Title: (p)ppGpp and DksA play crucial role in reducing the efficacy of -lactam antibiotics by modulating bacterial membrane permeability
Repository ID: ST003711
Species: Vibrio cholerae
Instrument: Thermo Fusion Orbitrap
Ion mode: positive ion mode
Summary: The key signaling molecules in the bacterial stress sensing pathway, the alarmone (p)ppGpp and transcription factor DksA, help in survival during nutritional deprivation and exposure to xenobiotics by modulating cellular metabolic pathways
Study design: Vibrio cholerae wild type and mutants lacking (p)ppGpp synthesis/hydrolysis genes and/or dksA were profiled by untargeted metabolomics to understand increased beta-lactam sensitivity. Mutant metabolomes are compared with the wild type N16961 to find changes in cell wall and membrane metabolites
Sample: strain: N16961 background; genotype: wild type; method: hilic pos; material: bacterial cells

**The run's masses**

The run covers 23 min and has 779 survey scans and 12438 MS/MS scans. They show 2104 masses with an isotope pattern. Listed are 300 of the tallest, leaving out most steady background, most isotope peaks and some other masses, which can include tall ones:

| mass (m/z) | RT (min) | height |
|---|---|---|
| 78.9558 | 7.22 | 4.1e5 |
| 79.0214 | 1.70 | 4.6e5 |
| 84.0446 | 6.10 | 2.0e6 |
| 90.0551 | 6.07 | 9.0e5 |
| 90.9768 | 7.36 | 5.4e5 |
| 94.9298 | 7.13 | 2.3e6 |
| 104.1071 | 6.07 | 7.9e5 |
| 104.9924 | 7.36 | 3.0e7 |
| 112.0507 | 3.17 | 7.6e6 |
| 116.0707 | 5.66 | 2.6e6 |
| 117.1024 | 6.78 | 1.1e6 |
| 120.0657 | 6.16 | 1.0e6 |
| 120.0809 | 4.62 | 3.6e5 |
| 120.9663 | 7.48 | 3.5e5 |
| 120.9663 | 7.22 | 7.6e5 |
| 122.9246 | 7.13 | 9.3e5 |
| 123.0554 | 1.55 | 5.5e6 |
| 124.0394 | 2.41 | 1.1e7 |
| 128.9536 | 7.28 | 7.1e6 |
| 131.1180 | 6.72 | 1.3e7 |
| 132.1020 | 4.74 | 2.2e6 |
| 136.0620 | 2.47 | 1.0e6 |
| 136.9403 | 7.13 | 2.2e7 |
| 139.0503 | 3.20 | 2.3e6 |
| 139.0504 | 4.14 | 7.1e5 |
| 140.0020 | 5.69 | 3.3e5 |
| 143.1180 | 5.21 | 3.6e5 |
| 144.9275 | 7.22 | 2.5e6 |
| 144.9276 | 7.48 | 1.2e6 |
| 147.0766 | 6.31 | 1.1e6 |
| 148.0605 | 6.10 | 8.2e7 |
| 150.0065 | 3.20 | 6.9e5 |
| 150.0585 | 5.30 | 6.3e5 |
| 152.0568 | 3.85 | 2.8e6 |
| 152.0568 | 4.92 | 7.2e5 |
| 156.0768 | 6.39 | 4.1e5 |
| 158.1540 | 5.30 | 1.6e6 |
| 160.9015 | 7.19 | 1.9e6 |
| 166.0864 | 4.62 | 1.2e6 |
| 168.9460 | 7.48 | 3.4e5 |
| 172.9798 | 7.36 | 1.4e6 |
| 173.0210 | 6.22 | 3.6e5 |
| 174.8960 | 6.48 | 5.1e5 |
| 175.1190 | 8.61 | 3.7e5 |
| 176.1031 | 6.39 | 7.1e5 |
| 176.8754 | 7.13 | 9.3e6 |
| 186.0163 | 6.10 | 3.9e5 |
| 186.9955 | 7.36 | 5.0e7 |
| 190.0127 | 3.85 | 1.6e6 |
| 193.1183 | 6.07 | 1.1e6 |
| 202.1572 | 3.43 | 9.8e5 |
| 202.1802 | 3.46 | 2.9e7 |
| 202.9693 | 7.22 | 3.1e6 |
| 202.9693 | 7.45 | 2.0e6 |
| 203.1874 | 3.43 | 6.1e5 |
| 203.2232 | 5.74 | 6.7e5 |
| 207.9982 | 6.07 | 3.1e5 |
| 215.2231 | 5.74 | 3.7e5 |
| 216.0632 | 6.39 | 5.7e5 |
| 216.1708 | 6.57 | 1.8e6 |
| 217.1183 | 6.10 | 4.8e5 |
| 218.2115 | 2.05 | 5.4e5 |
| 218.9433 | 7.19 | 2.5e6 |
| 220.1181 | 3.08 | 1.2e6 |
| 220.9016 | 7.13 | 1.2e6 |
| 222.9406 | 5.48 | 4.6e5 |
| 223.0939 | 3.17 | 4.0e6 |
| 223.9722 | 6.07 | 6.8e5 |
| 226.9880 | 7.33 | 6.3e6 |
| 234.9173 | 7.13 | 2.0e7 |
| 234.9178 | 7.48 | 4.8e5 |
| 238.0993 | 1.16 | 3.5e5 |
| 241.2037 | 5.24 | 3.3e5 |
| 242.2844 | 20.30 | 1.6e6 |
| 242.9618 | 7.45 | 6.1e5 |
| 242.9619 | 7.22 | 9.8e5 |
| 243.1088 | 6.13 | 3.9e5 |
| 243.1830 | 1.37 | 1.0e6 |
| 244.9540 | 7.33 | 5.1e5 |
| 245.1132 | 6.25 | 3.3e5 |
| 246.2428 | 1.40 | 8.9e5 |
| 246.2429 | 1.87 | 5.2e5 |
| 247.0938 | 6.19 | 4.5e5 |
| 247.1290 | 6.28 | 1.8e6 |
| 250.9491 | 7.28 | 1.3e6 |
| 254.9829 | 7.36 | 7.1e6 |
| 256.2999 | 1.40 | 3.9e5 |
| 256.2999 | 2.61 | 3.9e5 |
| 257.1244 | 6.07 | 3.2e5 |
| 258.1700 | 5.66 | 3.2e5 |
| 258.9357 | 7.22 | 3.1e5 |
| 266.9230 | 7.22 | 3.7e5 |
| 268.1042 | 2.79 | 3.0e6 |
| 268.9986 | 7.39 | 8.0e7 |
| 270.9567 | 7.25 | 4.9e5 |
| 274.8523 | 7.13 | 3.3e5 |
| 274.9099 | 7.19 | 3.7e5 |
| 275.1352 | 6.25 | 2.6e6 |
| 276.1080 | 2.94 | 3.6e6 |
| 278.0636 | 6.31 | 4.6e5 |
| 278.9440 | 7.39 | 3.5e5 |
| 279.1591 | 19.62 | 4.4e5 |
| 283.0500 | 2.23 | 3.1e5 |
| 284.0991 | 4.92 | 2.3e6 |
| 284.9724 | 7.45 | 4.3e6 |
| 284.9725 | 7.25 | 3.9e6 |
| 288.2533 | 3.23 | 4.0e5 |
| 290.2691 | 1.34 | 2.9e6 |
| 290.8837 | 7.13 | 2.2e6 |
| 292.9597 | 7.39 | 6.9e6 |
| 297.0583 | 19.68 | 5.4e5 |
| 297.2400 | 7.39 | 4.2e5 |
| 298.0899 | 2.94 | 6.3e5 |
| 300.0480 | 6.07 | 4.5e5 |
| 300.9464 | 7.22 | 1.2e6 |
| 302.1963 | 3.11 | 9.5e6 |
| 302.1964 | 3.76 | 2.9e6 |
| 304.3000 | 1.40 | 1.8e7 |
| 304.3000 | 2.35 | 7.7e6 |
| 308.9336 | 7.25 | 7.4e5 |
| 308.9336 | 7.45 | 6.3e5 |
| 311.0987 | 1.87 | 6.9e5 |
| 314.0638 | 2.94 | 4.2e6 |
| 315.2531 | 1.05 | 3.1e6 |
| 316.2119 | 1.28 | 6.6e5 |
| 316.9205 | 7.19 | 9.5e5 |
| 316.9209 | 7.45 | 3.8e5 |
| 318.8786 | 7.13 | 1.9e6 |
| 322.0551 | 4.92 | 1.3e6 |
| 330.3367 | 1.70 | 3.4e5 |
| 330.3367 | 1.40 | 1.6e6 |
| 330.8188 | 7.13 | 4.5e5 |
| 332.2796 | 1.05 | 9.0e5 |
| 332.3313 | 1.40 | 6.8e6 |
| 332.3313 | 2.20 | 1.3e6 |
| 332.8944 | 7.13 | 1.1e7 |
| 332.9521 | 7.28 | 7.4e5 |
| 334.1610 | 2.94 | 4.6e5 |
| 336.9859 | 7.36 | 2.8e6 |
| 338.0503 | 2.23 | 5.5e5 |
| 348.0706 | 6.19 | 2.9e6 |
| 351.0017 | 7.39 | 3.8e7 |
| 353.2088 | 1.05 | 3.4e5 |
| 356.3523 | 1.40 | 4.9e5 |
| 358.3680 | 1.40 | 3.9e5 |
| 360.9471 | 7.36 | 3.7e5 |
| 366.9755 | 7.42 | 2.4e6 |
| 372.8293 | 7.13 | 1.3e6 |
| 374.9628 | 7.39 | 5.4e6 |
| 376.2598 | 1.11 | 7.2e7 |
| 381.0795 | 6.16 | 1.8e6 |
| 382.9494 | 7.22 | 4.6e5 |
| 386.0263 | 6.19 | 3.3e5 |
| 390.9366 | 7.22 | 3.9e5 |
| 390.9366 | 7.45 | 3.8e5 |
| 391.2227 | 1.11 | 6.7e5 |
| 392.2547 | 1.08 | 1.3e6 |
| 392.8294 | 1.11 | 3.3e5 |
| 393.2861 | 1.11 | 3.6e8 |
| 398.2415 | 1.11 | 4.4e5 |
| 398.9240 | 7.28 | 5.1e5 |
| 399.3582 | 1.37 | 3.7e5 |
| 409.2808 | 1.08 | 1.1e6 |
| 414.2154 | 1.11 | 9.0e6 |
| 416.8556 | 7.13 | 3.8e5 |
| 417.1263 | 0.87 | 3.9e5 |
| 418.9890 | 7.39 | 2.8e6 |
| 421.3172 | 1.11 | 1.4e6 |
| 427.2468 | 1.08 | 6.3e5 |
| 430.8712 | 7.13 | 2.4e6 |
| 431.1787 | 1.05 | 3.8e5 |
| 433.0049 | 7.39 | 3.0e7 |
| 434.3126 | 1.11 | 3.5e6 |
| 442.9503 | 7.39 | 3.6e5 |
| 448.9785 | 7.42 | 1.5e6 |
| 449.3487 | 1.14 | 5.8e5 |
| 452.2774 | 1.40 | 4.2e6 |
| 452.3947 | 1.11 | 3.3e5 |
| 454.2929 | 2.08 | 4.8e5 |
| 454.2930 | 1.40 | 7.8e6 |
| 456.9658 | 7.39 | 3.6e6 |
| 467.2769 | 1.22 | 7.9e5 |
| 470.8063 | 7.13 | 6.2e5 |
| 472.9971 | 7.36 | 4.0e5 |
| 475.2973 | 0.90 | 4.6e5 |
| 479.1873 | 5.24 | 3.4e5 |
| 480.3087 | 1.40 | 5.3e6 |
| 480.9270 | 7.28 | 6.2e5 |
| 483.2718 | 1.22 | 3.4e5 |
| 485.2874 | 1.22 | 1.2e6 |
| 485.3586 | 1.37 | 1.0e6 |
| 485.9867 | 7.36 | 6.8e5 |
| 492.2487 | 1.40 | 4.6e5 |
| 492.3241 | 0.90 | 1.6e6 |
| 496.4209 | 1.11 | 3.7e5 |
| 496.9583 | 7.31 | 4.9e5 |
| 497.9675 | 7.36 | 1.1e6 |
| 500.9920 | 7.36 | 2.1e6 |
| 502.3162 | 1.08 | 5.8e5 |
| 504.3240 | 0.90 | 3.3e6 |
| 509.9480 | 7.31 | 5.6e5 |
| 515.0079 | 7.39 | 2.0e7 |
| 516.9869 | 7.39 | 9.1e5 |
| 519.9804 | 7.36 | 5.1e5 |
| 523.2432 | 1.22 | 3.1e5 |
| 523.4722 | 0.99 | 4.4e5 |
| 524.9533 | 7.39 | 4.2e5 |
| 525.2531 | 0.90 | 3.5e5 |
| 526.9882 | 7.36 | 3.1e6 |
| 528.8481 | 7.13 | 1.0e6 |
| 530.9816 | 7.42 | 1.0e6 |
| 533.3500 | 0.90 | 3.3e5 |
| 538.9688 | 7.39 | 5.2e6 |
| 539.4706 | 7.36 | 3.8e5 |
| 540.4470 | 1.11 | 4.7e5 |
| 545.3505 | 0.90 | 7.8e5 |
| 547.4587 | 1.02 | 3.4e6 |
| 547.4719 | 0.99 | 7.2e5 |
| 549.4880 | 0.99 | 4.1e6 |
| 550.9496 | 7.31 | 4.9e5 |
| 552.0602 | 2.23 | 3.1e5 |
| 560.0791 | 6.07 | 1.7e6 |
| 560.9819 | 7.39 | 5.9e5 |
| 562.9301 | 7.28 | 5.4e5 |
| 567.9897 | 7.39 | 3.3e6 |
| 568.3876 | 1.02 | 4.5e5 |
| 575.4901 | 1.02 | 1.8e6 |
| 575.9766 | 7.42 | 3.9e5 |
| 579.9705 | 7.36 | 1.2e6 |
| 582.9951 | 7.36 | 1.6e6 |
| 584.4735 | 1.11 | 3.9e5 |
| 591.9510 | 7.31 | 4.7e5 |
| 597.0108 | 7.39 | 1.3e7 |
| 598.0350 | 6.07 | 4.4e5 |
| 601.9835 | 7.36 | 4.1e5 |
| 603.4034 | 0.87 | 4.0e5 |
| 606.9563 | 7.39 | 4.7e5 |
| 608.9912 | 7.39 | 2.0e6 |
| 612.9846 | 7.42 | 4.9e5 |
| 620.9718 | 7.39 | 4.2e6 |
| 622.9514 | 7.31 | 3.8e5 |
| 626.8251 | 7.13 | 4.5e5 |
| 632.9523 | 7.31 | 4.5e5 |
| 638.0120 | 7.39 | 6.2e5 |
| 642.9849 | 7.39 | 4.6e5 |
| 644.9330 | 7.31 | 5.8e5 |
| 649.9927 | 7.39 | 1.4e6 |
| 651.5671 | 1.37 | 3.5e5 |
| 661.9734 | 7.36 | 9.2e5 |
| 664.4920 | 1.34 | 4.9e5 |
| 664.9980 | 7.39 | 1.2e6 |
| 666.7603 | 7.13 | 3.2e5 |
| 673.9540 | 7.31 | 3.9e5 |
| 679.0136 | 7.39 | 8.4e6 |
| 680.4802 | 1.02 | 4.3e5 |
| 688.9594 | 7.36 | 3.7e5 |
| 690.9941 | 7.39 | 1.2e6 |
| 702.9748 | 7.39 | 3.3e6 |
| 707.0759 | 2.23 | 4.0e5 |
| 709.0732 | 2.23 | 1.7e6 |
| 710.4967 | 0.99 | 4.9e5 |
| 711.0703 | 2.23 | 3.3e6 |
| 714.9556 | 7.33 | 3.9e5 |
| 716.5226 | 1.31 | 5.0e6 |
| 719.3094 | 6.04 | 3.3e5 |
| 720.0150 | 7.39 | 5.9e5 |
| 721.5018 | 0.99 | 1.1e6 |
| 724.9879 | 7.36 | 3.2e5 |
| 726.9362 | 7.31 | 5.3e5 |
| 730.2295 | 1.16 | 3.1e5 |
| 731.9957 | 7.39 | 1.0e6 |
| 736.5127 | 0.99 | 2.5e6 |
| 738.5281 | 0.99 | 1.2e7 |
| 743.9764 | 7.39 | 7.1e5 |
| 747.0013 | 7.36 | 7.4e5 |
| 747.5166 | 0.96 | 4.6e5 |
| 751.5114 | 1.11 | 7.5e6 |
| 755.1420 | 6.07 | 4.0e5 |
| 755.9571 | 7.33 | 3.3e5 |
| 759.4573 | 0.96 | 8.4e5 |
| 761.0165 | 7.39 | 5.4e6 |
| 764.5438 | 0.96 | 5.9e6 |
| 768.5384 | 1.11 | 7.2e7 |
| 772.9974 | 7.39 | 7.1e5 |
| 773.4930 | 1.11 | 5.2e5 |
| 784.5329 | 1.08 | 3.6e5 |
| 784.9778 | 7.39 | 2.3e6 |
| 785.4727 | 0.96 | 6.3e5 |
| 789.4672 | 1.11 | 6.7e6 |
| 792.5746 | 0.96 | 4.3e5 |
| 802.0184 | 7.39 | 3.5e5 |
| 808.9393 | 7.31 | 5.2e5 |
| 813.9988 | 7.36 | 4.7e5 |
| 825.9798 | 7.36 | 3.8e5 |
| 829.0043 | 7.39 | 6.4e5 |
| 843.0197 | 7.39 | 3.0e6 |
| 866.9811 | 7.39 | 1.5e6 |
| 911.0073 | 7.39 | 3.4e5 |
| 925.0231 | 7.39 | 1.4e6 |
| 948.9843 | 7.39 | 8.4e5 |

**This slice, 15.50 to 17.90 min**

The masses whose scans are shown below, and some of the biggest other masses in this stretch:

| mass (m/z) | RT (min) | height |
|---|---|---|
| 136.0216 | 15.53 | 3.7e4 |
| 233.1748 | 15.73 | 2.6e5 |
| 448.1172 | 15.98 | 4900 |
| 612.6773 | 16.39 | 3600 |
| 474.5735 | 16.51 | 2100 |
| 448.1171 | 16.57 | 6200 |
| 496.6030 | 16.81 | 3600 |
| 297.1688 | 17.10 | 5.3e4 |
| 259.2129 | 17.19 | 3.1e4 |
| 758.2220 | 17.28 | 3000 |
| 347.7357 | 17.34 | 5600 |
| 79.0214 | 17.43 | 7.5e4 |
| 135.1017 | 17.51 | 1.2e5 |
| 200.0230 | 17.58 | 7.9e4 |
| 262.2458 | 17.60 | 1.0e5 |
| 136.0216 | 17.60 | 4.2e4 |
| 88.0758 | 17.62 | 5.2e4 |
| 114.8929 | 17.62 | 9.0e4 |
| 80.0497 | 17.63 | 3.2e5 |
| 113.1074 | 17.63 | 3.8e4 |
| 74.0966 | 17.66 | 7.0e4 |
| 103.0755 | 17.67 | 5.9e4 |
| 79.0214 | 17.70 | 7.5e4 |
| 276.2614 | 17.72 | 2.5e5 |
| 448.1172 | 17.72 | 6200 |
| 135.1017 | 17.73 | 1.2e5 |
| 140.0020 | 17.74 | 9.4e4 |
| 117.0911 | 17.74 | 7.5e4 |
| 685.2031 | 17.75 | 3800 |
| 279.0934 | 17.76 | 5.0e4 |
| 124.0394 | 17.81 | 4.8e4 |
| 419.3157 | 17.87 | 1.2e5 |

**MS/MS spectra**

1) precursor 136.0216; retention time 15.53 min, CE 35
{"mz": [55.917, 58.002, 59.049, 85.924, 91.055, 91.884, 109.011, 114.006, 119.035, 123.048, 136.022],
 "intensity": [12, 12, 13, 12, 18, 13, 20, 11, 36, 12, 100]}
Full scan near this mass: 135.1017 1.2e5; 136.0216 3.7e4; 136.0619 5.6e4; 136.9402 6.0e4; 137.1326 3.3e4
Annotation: Tentative composition C7H6NS+. The call may need more than this one scan. The spectrum may be mixed.

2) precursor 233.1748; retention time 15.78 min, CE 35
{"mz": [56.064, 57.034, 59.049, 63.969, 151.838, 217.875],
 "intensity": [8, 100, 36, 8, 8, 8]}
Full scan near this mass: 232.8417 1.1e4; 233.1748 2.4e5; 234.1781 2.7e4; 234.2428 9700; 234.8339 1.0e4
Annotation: Composition C12H25O4+; not identified further. Estimated probability 0.98.
Assigned peaks:
  57.034: C3H5O+
  59.049: C3H7O+

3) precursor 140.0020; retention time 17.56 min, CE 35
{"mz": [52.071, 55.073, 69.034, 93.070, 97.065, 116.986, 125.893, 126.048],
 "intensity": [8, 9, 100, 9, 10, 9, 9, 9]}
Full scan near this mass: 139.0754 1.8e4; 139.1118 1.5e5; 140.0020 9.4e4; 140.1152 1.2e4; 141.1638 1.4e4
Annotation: No formula scored well. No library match.

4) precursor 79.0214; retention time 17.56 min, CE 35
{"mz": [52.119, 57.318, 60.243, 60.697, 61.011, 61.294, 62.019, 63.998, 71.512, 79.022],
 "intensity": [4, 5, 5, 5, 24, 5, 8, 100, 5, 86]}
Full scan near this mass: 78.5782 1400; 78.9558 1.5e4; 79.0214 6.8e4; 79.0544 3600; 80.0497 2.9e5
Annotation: Tentatively Dimethyl sulfoxide, C[S+](C)[O-] (C2H6OS, [M+H]+). Estimated probability 0.69.
Assigned peaks:
  61.011: C2H5S+ loss of H2O
  79.022: C2H7OS+ precursor
Structure candidates for C2H6OS [M+H]+, most likely first:
  Dimethyl sulfoxide, C[S+](C)[O-] 0.69
  not listed 0.31

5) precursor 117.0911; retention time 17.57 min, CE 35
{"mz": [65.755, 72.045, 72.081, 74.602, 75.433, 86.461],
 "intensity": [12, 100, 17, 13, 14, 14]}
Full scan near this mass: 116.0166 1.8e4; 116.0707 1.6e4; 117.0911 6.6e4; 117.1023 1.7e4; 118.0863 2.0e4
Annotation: Ion C6H13O2+, likely [M+H]+ of C6H12O2; structure open. Some main peaks are unassigned, so the spectrum may be mixed.

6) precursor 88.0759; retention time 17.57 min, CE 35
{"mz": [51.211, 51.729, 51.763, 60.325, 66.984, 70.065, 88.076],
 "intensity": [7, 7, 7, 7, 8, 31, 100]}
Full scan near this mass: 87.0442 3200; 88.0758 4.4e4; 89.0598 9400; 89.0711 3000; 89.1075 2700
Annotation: Ion C4H10NO+, likely [M+H]+ of C4H9NO; structure open.

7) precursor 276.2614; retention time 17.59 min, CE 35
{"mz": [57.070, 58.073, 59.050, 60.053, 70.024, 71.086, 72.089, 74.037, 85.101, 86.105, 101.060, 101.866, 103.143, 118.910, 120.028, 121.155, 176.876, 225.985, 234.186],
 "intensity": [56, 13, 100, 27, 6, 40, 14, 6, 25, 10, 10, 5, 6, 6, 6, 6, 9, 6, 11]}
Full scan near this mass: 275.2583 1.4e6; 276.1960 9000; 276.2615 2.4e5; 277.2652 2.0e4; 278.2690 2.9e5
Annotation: Ion C16H35O3+, likely [M+H]+ of C16H34O3; structure open. The selected precursor is its M+1 isotope peak. Estimated probability 0.92.

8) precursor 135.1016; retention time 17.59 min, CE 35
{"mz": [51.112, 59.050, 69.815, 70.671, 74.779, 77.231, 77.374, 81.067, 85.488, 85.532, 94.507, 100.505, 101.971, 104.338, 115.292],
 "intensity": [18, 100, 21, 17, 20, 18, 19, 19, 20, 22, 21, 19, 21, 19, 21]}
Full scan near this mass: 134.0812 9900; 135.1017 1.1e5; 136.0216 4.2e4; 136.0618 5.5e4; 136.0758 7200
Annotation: Ion C6H15O3+, likely [M+H]+ of C6H14O3; structure open. Some main peaks are unassigned, so the spectrum may be mixed.

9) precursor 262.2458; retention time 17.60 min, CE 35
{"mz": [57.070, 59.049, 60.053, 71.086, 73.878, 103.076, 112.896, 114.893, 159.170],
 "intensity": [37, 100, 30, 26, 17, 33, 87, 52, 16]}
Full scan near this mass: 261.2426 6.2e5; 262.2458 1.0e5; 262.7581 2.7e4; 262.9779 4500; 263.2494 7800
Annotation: Composition C15H33O3+; not identified further. The selected precursor is its M+1 isotope peak.

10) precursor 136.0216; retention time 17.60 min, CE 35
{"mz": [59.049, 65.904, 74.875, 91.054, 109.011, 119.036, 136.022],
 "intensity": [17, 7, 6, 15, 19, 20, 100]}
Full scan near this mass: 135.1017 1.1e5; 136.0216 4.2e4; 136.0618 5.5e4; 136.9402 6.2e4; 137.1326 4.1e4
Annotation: Composition C7H6NS+; not identified further. The spectrum may be mixed.

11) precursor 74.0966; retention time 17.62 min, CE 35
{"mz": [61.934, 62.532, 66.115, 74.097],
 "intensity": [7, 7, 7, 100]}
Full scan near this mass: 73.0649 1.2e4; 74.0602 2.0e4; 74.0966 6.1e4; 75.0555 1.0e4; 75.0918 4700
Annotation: Tentative composition C4H12N+. This scan alone may not settle the call.

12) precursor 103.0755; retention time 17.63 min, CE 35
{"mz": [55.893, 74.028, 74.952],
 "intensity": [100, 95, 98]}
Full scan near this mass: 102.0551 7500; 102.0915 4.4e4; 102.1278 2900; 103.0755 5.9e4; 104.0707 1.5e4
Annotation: Ion C5H11O2+, likely [M+H]+ of C5H10O2; structure open. Some main peaks are unassigned, so the spectrum may be mixed.

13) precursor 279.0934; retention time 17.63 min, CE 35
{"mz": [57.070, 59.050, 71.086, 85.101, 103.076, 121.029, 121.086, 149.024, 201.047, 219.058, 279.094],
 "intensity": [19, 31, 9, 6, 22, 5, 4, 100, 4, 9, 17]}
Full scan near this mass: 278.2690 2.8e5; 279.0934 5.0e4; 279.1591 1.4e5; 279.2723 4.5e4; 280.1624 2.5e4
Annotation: Tentative composition C18H16OP+. Some main peaks are unassigned, so the spectrum may be mixed. The spectrum may be mixed.

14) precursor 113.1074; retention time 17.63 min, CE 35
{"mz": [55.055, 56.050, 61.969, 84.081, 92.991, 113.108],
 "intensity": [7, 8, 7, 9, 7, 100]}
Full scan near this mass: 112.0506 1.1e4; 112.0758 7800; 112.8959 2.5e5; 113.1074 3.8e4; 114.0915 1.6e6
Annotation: Ion C6H13N2+, likely [M+H]+ of C6H12N2; structure open. Estimated probability 0.83. The spectrum may be mixed.
Assigned peaks:
  55.055: C4H7+ loss of C2H6N2
  56.050: C3H6N+ loss of C3H7N
  84.081: C5H10N+ loss of CH3N
  113.108: C6H13N2+ precursor
Structure candidates for C6H12N2 [M+H]+, most likely first:
  1,4-Diazabicyclo[2.2.2]octane, C1CN2CCN1CC2 0.34
  not listed 0.66

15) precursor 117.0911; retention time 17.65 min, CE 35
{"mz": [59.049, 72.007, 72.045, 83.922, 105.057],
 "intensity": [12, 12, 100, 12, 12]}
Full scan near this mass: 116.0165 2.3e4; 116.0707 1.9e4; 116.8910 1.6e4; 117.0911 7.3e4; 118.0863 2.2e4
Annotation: Ion C6H13O2+, likely [M+H]+ of C6H12O2; structure open. Some main peaks are unassigned, so the spectrum may be mixed.

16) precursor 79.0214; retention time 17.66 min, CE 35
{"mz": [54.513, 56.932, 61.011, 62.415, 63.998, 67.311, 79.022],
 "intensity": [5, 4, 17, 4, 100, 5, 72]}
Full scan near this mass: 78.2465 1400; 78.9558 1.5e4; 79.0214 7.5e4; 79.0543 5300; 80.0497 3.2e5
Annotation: Tentatively Dimethyl sulfoxide, C[S+](C)[O-] or a related isomer (C2H6OS, [M+H]+). Estimated probability 0.53.
Assigned peaks:
  61.011: C2H5S+ loss of H2O
  79.022: C2H7OS+ precursor
Structure candidates for C2H6OS [M+H]+, most likely first:
  Dimethyl sulfoxide, C[S+](C)[O-] 0.43
  2-Mercaptoethanol, OCCS 0.11
  1-sulfanylethanol, CC(O)S 0.04
  not listed 0.42

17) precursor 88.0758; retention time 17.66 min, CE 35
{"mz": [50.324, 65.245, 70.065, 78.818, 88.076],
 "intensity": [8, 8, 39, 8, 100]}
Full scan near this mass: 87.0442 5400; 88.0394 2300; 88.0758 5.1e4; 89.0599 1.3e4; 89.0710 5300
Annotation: Composition C4H10NO+; not identified further. This scan alone may not settle the call. Estimated probability 0.98.
Assigned peaks:
  70.065: C4H8N+ loss of H2O
  88.076: C4H10NO+ precursor
Structure candidates for C4H9NO [M+H]+, most likely first:
  2-(1-Aziridinyl)ethanol, OCCN1CC1 0.07
  (1-methylaziridin-2-yl)methanol, CN1CC1CO 0.04
  3-aminobut-3-en-2-ol, C=C(N)C(C)O 0.04
  2-aminobut-3-en-2-ol, C=CC(C)(N)O 0.03
  2-(methylamino)prop-2-en-1-ol, C=C(CO)NC 0.03
  not listed 0.79

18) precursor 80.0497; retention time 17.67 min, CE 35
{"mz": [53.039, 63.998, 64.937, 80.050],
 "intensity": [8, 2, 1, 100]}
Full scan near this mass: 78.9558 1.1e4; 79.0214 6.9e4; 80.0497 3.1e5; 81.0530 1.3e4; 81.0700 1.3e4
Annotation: Tentative composition C5H6N+. Estimated probability 0.83.
Assigned peaks:
  53.039: C4H5+ loss of HCN
  80.050: C5H6N+ precursor

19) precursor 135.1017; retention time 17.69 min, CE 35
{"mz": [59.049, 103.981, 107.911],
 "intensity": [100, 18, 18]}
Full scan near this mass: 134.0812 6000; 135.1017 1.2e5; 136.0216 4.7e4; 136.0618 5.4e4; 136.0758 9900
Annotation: Ion C6H15O3+, likely [M+H]+ of C6H14O3; structure open. Estimated probability 0.83.
Assigned peaks:
  59.049: C3H7O+ loss of C3H8O2
Structure candidates for C6H14O3 [M+H]+, most likely first:
  1,2,6-Hexanetriol, OCCCCC(O)CO 0.35
  Diglyme, COCCOCCOC 0.10
  poly(propylene glycol) macromolecule, CC(O)COC(C)CO 0.07
  not listed 0.48

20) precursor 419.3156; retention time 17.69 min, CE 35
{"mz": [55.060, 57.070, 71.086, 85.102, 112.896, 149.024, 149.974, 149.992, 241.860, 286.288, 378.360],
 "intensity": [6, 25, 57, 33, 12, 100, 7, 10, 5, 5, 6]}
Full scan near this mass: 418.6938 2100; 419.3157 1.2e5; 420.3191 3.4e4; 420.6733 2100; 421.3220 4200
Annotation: Candidate ion formulas, none certain: C26H43O4+, score 0.84. Top candidate: [M+H]+ of C26H42O4. Under C26H43O4+: fragments: 149.024 C8H5O3+, 85.102 C6H13+, 71.086 C5H11+, 57.070 C4H9+. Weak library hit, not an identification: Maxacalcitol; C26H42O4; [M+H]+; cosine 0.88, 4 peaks.

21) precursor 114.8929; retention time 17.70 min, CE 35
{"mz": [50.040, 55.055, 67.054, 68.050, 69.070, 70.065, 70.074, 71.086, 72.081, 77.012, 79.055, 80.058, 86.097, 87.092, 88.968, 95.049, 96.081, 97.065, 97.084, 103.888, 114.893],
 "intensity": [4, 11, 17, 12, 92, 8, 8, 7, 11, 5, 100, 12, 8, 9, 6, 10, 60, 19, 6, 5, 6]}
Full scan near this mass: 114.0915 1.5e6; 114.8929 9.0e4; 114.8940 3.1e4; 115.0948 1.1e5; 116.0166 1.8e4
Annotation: No formula scored well. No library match. The spectrum may be mixed.

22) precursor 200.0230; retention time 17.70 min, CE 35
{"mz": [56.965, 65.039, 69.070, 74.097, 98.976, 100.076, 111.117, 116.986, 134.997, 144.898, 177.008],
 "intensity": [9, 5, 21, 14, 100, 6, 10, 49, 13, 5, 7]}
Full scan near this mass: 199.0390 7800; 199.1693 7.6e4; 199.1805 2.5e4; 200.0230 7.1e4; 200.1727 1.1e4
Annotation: Likely inorganic or metal-containing ion. Estimated probability 0.80.

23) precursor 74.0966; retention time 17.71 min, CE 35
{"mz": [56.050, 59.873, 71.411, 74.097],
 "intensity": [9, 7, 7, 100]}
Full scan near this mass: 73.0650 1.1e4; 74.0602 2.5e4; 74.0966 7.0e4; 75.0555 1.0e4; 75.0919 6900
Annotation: Composition C4H12N+; not identified further. This scan alone may not settle the call.

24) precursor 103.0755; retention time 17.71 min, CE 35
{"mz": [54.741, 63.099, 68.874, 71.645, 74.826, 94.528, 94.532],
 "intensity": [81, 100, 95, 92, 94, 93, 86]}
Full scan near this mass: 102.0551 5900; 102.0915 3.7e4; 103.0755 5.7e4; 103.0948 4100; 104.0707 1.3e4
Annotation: Composition C5H11O2+; not identified further. This scan alone may not settle the call. Some main peaks are unassigned, so the spectrum may be mixed.

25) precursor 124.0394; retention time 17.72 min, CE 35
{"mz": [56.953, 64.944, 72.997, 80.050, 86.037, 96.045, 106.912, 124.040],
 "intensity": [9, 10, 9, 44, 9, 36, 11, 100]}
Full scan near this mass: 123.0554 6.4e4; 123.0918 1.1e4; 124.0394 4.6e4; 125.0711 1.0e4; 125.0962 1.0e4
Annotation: Tentatively nicotinic acid, O=C(O)c1cccnc1 (C6H5NO2, [M+H]+). Estimated probability 0.61.
Assigned peaks:
  80.050: C5H6N+ loss of CO2
  96.045: C5H6NO+ loss of CO
  124.040: C6H6NO2+ precursor
Structure candidates for C6H5NO2 [M+H]+, most likely first:
  nicotinic acid, O=C(O)c1cccnc1 0.61
  Isonicotinic acid, O=C(O)c1ccncc1 0.23
  3,4-didehydro-1,2-dihydropyridine-6-carboxylic acid, O=C(O)C1=CC#CCN1 0.04
  not listed 0.12

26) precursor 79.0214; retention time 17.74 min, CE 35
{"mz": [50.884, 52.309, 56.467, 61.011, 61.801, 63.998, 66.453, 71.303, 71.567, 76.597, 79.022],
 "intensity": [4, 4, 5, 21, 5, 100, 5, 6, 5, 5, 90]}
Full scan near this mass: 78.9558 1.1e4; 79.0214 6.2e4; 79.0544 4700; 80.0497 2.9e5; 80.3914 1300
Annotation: Tentatively Dimethyl sulfoxide, C[S+](C)[O-] (C2H6OS, [M+H]+). Estimated probability 0.69.
Assigned peaks:
  61.011: C2H5S+ loss of H2O
  79.022: C2H7OS+ precursor
Structure candidates for C2H6OS [M+H]+, most likely first:
  Dimethyl sulfoxide, C[S+](C)[O-] 0.69
  not listed 0.31

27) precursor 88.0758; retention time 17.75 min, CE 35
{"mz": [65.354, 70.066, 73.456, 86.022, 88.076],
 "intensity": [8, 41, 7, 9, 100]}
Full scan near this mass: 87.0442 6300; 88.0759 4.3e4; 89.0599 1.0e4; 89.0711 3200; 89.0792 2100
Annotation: Ion C4H10NO+, likely [M+H]+ of C4H9NO; structure open. This scan alone may not settle the call. Estimated probability 0.79.
Assigned peaks:
  70.066: C4H8N+ loss of H2O
  88.076: C4H10NO+ precursor
Structure candidates for C4H9NO [M+H]+, most likely first:
  2-(1-Aziridinyl)ethanol, OCCN1CC1 0.29
  3-aminobut-3-en-2-ol, C=C(N)C(C)O 0.03
  2-aminobut-3-en-2-ol, C=CC(C)(N)O 0.03
  not listed 0.65

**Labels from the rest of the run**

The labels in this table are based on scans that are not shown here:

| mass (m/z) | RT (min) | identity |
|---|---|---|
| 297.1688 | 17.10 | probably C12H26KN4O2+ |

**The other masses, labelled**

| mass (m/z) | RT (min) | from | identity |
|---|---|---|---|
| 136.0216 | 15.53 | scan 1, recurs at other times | tentatively C7H6NS+ (the spectrum may be mixed) (perhaps background, or a peak's tail) |
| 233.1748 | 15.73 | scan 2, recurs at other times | C12H25O4+ (perhaps background, or a peak's tail) |
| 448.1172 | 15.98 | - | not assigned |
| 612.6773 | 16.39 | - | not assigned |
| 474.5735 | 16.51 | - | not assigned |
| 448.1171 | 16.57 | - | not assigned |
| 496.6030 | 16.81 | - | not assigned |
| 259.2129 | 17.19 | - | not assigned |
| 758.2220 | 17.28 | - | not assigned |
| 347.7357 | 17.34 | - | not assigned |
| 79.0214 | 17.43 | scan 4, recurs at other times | tentatively Dimethyl sulfoxide, C2H6OS [M+H]+, usually a lab contaminant (perhaps background, or a peak's tail) |
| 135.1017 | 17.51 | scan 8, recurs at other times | probably C6H14O3 [M+H]+ (the spectrum may be mixed) (perhaps background, or a peak's tail) |
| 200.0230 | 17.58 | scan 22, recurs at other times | probably an inorganic or metal-containing ion (perhaps background, or a peak's tail) |
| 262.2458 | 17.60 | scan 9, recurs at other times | perhaps an isotope peak of C15H33O3+ (perhaps background, or a peak's tail) |
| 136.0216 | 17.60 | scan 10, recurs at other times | probably C7H6NS+ (the spectrum may be mixed) (perhaps background, or a peak's tail) |
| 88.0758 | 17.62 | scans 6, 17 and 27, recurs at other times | probably C4H9NO [M+H]+ (perhaps background, or a peak's tail) |
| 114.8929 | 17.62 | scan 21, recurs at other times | not assigned (perhaps background, or a peak's tail) |
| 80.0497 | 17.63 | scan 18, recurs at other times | tentatively C5H6N+ (perhaps background, or a peak's tail) |
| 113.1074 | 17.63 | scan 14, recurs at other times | probably C6H12N2 [M+H]+ (the spectrum may be mixed) (perhaps background, or a peak's tail) |
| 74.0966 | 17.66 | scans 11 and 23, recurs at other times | tentatively C4H12N+ (perhaps background, or a peak's tail) |
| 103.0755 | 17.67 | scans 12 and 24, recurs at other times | probably C5H10O2 [M+H]+ (the spectrum may be mixed) (perhaps background, or a peak's tail) |
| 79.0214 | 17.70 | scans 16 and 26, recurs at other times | tentatively Dimethyl sulfoxide or an isomer, C2H6OS [M+H]+, usually a lab contaminant (perhaps background, or a peak's tail) |
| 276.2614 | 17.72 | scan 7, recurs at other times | perhaps an isotope peak of C16H35O3+ (perhaps background, or a peak's tail) |
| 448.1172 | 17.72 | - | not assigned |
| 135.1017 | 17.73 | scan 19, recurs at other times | probably C6H14O3 [M+H]+ (perhaps background, or a peak's tail) |
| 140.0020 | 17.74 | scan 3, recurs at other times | not assigned (perhaps background, or a peak's tail) |
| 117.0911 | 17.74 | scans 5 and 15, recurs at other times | probably C6H12O2 [M+H]+ (the spectrum may be mixed) (perhaps background, or a peak's tail) |
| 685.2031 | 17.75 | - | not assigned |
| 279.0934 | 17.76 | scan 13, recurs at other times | tentatively C18H16OP+ (the spectrum may be mixed) (perhaps background, or a peak's tail) |
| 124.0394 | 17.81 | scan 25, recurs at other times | tentatively nicotinic acid, C6H5NO2 [M+H]+ (perhaps background, or a peak's tail) |
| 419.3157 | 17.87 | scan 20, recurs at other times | not assigned (perhaps background, or a peak's tail) |